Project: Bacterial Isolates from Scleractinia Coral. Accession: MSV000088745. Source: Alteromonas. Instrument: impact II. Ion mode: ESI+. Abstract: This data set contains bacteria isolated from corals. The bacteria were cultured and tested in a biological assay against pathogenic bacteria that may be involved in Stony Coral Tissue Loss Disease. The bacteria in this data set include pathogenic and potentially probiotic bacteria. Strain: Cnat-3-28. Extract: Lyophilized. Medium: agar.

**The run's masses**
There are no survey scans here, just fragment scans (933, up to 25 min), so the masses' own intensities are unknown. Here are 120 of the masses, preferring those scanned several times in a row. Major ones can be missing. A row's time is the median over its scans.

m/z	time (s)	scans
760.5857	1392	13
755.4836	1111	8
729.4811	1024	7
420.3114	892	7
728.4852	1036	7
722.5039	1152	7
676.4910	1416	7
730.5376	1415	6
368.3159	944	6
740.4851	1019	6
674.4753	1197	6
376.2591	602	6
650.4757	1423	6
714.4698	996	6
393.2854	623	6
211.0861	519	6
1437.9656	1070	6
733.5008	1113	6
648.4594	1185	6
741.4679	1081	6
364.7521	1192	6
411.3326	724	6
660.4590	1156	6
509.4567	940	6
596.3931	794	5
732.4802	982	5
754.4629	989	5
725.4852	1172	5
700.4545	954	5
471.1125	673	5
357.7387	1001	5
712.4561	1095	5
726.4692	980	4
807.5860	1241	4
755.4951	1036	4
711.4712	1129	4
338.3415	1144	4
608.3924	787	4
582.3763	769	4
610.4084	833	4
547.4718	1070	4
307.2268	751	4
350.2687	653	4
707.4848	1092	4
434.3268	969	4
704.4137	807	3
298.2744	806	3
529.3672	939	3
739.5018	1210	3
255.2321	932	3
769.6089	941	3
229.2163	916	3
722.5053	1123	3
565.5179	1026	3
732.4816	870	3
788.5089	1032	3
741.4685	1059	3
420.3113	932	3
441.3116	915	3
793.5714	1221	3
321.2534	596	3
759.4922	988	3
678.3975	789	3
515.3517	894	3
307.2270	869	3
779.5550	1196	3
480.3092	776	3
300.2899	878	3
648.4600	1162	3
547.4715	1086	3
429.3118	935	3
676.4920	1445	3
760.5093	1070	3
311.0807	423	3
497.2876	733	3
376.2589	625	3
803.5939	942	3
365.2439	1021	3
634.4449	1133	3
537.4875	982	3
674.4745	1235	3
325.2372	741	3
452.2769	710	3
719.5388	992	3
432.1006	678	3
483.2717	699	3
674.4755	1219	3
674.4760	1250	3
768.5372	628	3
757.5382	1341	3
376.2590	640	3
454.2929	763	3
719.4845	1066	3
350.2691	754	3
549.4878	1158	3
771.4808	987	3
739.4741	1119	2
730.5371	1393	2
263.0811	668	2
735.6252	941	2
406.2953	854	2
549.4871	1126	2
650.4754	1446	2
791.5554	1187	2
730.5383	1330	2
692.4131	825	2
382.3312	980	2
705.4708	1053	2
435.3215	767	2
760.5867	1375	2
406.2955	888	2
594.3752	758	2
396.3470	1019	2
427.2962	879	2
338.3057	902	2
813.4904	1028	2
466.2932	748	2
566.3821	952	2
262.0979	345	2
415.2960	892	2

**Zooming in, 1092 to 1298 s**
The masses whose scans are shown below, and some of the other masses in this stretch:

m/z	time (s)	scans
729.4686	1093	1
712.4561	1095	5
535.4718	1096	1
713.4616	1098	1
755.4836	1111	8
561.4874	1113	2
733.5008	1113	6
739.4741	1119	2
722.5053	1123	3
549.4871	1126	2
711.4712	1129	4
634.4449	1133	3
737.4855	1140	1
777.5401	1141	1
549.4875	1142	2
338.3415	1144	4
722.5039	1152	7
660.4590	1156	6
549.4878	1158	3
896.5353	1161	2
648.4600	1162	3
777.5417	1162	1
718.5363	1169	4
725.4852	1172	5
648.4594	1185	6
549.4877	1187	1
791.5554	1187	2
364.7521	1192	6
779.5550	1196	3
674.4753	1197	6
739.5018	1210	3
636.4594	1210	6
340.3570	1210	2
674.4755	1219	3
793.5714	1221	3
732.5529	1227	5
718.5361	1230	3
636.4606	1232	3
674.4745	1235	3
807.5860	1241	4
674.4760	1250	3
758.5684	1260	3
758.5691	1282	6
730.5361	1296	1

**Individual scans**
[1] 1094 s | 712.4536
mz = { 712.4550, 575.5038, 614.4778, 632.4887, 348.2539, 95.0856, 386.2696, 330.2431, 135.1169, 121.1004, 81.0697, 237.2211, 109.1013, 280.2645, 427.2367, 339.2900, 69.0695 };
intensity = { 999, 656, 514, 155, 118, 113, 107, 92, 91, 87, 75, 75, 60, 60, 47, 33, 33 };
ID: Losses from the precursor: HPO3 to 632.4887, H3PO4 to 614.4778. By mass alone: 109.1013 C8H13+, 95.0856 C7H11+, 81.0697 C6H9+. Formula candidates: C38H67NO9P+, score 0.29.

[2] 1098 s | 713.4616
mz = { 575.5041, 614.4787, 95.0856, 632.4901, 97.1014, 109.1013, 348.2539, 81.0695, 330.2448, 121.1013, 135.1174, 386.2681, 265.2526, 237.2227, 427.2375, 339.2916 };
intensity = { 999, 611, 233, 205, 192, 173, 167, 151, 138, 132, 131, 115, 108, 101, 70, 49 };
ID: By mass alone: 109.1013 C8H13+, 97.1014 C7H13+, 95.0856 C7H11+, 81.0695 C6H9+.

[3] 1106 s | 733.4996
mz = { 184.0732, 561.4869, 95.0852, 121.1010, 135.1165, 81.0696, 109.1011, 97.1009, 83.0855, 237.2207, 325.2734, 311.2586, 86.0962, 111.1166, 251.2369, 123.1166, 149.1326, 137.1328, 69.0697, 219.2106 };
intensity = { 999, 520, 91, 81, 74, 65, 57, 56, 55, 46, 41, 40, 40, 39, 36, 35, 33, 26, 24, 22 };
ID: By mass alone: 109.1011 C8H13+, 97.1009 C7H13+, 95.0852 C7H11+, 83.0855 C6H11+, 81.0696 C6H9+. Formula candidates: C39H74O10P+, score 0.24.

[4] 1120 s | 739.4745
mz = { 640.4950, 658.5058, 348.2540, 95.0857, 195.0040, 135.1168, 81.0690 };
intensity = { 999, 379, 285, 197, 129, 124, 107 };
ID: By mass alone: 95.0857 C7H11+, 81.0690 C6H9+.

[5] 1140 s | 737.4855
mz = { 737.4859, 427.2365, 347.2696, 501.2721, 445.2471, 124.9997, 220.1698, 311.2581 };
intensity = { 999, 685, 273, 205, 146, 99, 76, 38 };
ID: Formula candidates: C40H70N2O8P+, score 0.09.

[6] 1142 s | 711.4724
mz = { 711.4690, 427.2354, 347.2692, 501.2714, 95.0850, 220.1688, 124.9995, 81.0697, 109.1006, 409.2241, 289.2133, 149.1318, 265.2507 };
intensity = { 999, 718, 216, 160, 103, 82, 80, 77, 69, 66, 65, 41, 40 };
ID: By mass alone: 149.1318 C11H17+, 109.1006 C8H13+, 95.0850 C7H11+, 81.0697 C6H9+.

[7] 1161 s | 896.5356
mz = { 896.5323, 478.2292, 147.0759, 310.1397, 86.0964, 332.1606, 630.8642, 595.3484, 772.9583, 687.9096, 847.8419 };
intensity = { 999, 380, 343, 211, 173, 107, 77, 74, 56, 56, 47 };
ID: By mass alone: 147.0759 C5H11N2O3+, 86.0964 C5H12N+.

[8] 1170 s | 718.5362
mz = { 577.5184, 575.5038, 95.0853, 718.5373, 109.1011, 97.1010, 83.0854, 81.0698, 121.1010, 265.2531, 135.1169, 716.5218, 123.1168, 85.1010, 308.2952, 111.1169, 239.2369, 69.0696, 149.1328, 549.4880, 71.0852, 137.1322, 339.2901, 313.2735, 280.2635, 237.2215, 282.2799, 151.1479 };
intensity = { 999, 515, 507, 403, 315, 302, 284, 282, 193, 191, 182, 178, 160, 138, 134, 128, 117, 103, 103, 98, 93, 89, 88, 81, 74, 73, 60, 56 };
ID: [M+H]+ of PE 34:1, C39H76NO8P (rule-based lipid annotation).
Fragment ions:
- 69.0696 C5H9+
- 71.0852 C5H11+
- 81.0698 C6H9+
- 83.0854 C6H11+
- 85.1010 C6H13+
- 95.0853 C7H11+
- 97.1010 C7H13+
- 109.1011 C8H13+
- 111.1169 C8H15+
- 123.1168 C9H15+
- 137.1322 C10H17+
- 149.1328 C11H17+
- 151.1479 C11H19+
- 237.2215 C16H29O+
- 239.2369 C16H31O+
- 265.2531 C18H33O+
- 280.2635 C18H34NO+
- 282.2799 C18H36NO+
- 308.2952 C20H38NO+
- 313.2735 C19H37O3+
- 339.2901 C21H39O3+
- 549.4880 C35H65O4+ (loss of C4H12NO4P)
- 575.5038 C37H67O4+
- 577.5184 C37H69O4+ (loss of C2H8NO4P)
- 718.5373 C39H77NO8P+ (precursor)

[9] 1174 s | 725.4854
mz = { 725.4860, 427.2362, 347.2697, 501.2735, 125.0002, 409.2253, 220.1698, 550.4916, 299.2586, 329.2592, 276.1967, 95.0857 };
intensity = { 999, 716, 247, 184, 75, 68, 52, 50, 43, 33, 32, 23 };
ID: Formula candidates: C39H70N2O8P+, score 0.12.

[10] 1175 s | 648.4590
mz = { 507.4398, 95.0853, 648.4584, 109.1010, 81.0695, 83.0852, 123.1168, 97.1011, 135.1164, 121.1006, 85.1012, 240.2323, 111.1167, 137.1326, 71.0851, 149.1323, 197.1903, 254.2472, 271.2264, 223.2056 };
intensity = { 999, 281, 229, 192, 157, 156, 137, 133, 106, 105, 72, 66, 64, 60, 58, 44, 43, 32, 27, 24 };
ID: Level 3: PE 29:1 | C34H66NO8P | [M+H]+.
Fragment ions:
- 71.0851 C5H11+
- 81.0695 C6H9+
- 83.0852 C6H11+
- 85.1012 C6H13+
- 95.0853 C7H11+
- 97.1011 C7H13+
- 109.1010 C8H13+
- 111.1167 C8H15+
- 123.1168 C9H15+
- 137.1326 C10H17+
- 149.1323 C11H17+
- 197.1903 C13H25O+
- 240.2323 C15H30NO+
- 507.4398 C32H59O4+ (loss of C2H8NO4P)
- 648.4584 C34H67NO8P+ (precursor)

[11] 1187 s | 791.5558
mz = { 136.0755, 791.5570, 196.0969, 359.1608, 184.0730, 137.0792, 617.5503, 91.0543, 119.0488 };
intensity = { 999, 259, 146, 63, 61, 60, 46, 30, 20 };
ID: Ion formula C44H81NaO8P+; adduct and structure open. This ion alone may not settle the call. Some main peaks are unassigned, so the spectrum may be mixed.

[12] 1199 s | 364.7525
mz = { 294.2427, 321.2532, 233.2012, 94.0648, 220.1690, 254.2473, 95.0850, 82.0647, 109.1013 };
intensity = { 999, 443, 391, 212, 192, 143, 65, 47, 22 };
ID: By mass alone: 95.0850 C7H11+, 94.0648 C6H8N+.

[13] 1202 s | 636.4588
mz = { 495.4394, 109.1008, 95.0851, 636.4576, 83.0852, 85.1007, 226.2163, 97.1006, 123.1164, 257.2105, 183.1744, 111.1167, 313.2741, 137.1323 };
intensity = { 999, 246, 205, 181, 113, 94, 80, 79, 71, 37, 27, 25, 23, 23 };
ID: Lipid: PE 28:0 (C33H66NO8P, [M+H]+).
Fragment ions:
- 83.0852 C6H11+
- 85.1007 C6H13+
- 95.0851 C7H11+
- 97.1006 C7H13+
- 109.1008 C8H13+
- 123.1164 C9H15+
- 226.2163 C14H28NO+
- 495.4394 C31H59O4+ (loss of C2H8NO4P)
- 636.4576 C33H67NO8P+ (precursor)

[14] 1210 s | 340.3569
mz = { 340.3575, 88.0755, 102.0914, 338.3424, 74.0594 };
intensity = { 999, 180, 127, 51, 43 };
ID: C22H46NO+; most likely C22H45NO as [M+H]+. No structure assigned.
Fragment ions:
- 74.0594 C3H8NO+
- 88.0755 C4H10NO+
- 102.0914 C5H12NO+
- 340.3575 C22H46NO+ (precursor)
Possible structures for C22H45NO [M+H]+ (probability):
- Docosanamide, CCCCCCCCCCCCCCCCCCCCCC(N)=O (0.41)
- not listed (0.59)

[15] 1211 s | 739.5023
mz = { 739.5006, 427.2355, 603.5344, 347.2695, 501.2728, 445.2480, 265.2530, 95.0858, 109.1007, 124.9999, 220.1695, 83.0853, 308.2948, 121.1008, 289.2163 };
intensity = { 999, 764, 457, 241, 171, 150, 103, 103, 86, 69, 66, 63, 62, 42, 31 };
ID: By mass alone: 109.1007 C8H13+, 95.0858 C7H11+, 83.0853 C6H11+. Formula candidates: C40H72N2O8P+, score 0.11.

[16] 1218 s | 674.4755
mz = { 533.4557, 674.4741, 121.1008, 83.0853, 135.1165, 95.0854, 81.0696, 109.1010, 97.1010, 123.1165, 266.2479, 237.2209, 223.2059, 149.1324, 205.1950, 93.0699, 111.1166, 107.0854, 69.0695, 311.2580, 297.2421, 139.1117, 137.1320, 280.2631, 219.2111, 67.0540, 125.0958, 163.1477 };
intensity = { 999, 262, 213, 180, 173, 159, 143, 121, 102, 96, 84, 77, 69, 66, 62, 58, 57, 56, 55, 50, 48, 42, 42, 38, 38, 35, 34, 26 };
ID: phosphatidylethanolamine; PE 31:2; C36H68NO8P; [M+H]+. Sum composition; the individual chains are not resolved.
Fragment ions:
- 69.0695 C5H9+
- 81.0696 C6H9+
- 83.0853 C6H11+
- 93.0699 C7H9+
- 95.0854 C7H11+
- 97.1010 C7H13+
- 107.0854 C8H11+
- 109.1010 C8H13+
- 111.1166 C8H15+
- 123.1165 C9H15+
- 137.1320 C10H17+
- 139.1117 C9H15O+
- 149.1324 C11H17+
- 205.1950 C15H25+
- 223.2059 C15H27O+
- 237.2209 C16H29O+
- 266.2479 C17H32NO+
- 297.2421 C18H33O3+
- 311.2580 C19H35O3+
- 533.4557 C34H61O4+ (loss of C2H8NO4P)
- 674.4741 C36H69NO8P+ (precursor)

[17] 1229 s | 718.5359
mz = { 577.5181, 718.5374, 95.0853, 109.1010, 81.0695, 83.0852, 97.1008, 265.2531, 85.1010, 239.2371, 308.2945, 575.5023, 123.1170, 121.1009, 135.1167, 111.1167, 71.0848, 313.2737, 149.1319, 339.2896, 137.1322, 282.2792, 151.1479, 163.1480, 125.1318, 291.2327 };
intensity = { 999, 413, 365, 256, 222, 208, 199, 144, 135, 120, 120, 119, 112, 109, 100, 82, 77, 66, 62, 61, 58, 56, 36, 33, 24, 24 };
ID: Lipid: PE 34:1 (C39H76NO8P, [M+H]+).
Fragment ions:
- 71.0848 C5H11+
- 81.0695 C6H9+
- 83.0852 C6H11+
- 85.1010 C6H13+
- 95.0853 C7H11+
- 97.1008 C7H13+
- 109.1010 C8H13+
- 111.1167 C8H15+
- 123.1170 C9H15+
- 137.1322 C10H17+
- 149.1319 C11H17+
- 239.2371 C16H31O+
- 265.2531 C18H33O+
- 282.2792 C18H36NO+
- 308.2945 C20H38NO+
- 313.2737 C19H37O3+
- 339.2896 C21H39O3+
- 575.5023 C37H67O4+
- 577.5181 C37H69O4+ (loss of C2H8NO4P)
- 718.5374 C39H77NO8P+ (precursor)

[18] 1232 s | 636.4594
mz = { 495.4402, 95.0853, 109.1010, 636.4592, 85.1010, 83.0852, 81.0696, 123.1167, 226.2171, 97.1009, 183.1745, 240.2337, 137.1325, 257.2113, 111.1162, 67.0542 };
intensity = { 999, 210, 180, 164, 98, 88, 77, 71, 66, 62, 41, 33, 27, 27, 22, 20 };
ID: Level 3: PE 28:0 | C33H66NO8P | [M+H]+. Sum composition; the individual chains are not resolved.
Fragment ions:
- 81.0696 C6H9+
- 83.0852 C6H11+
- 85.1010 C6H13+
- 95.0853 C7H11+
- 97.1009 C7H13+
- 109.1010 C8H13+
- 123.1167 C9H15+
- 183.1745 C12H23O+
- 226.2171 C14H28NO+
- 495.4402 C31H59O4+ (loss of C2H8NO4P)
- 636.4592 C33H67NO8P+ (precursor)

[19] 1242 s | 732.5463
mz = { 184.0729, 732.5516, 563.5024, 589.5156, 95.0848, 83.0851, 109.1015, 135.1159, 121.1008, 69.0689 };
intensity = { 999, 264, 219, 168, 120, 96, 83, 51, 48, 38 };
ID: By mass alone: 109.1015 C8H13+, 95.0848 C7H11+, 83.0851 C6H11+.

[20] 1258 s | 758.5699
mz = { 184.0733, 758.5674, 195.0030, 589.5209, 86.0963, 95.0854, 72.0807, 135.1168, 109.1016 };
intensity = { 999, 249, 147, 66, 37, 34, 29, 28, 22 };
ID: Level 3: PC 34:2 | C42H80NO8P | [M+H]+.
Fragment ions:
- 184.0733 C5H15NO4P+
- 758.5674 C42H81NO8P+ (precursor)

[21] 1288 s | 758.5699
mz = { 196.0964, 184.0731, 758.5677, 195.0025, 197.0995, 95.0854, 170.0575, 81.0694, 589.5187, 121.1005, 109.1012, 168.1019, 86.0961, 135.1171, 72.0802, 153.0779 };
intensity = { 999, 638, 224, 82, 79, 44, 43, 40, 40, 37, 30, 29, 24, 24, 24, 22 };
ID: PC 34:2, C42H80NO8P, [M+H]+; phosphatidylcholine by its class-specific fragments. Only the total of carbons and double bonds is known.
Fragment ions:
- 81.0694 C6H9+
- 95.0854 C7H11+
- 170.0575 C4H13NO4P+
- 184.0731 C5H15NO4P+
- 196.0964 C10H14NO3+
- 589.5187 C38H69O4+ (loss of C4H12NO4P)
- 758.5677 C42H81NO8P+ (precursor)

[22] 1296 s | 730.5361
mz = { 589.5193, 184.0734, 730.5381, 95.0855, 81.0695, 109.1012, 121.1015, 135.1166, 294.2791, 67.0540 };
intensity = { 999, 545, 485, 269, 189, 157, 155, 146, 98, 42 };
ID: Ion formula C40H77NO8P+; adduct and structure open.
Fragment ions:
- 67.0540 C5H7+
- 81.0695 C6H9+
- 95.0855 C7H11+
- 109.1012 C8H13+
- 184.0734 C5H15NO4P+
- 294.2791 C19H36NO+
- 589.5193 C38H69O4+ (loss of C2H8NO4P)
- 730.5381 C40H77NO8P+ (precursor)

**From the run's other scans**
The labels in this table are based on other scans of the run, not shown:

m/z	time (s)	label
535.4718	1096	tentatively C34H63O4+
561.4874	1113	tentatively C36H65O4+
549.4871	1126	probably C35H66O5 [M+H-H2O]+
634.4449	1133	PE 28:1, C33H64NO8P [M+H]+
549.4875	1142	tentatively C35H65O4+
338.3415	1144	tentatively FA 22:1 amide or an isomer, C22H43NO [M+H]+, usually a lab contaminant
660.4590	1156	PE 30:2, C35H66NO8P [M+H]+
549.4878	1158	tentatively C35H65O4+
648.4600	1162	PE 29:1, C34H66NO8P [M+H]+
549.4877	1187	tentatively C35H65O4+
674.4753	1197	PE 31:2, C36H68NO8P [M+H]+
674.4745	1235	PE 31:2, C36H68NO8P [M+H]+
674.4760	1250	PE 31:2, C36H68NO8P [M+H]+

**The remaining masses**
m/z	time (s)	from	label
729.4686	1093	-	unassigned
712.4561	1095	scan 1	unassigned
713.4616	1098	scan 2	unassigned
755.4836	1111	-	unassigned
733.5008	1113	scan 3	unassigned
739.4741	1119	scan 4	unassigned
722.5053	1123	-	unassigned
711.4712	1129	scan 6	unassigned
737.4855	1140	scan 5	unassigned
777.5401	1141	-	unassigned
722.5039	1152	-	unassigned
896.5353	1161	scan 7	unassigned
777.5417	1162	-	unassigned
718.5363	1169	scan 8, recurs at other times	PE 34:1, C39H76NO8P [M+H]+ (perhaps background, or a peak's tail)
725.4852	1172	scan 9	unassigned
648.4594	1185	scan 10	PE 29:1, C34H66NO8P [M+H]+
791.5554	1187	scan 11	probably C44H81NaO8P+ (the spectrum may be mixed)
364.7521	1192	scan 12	unassigned
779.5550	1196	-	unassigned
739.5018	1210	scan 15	unassigned
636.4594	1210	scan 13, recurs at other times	PE 28:0, C33H66NO8P [M+H]+ (perhaps background, or a peak's tail)
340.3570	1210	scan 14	probably C22H45NO [M+H]+
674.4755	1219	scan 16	PE 31:2, C36H68NO8P [M+H]+
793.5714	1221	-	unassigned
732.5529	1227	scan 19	unassigned
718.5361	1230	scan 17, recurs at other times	PE 34:1, C39H76NO8P [M+H]+ (perhaps background, or a peak's tail)
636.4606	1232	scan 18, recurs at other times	PE 28:0, C33H66NO8P [M+H]+ (perhaps background, or a peak's tail)
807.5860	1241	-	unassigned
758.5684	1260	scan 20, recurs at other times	PC 34:2, C42H80NO8P [M+H]+ (perhaps background, or a peak's tail)
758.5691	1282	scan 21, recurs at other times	PC 34:2, C42H80NO8P [M+H]+ (perhaps background, or a peak's tail)
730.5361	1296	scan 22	C40H77NO8P+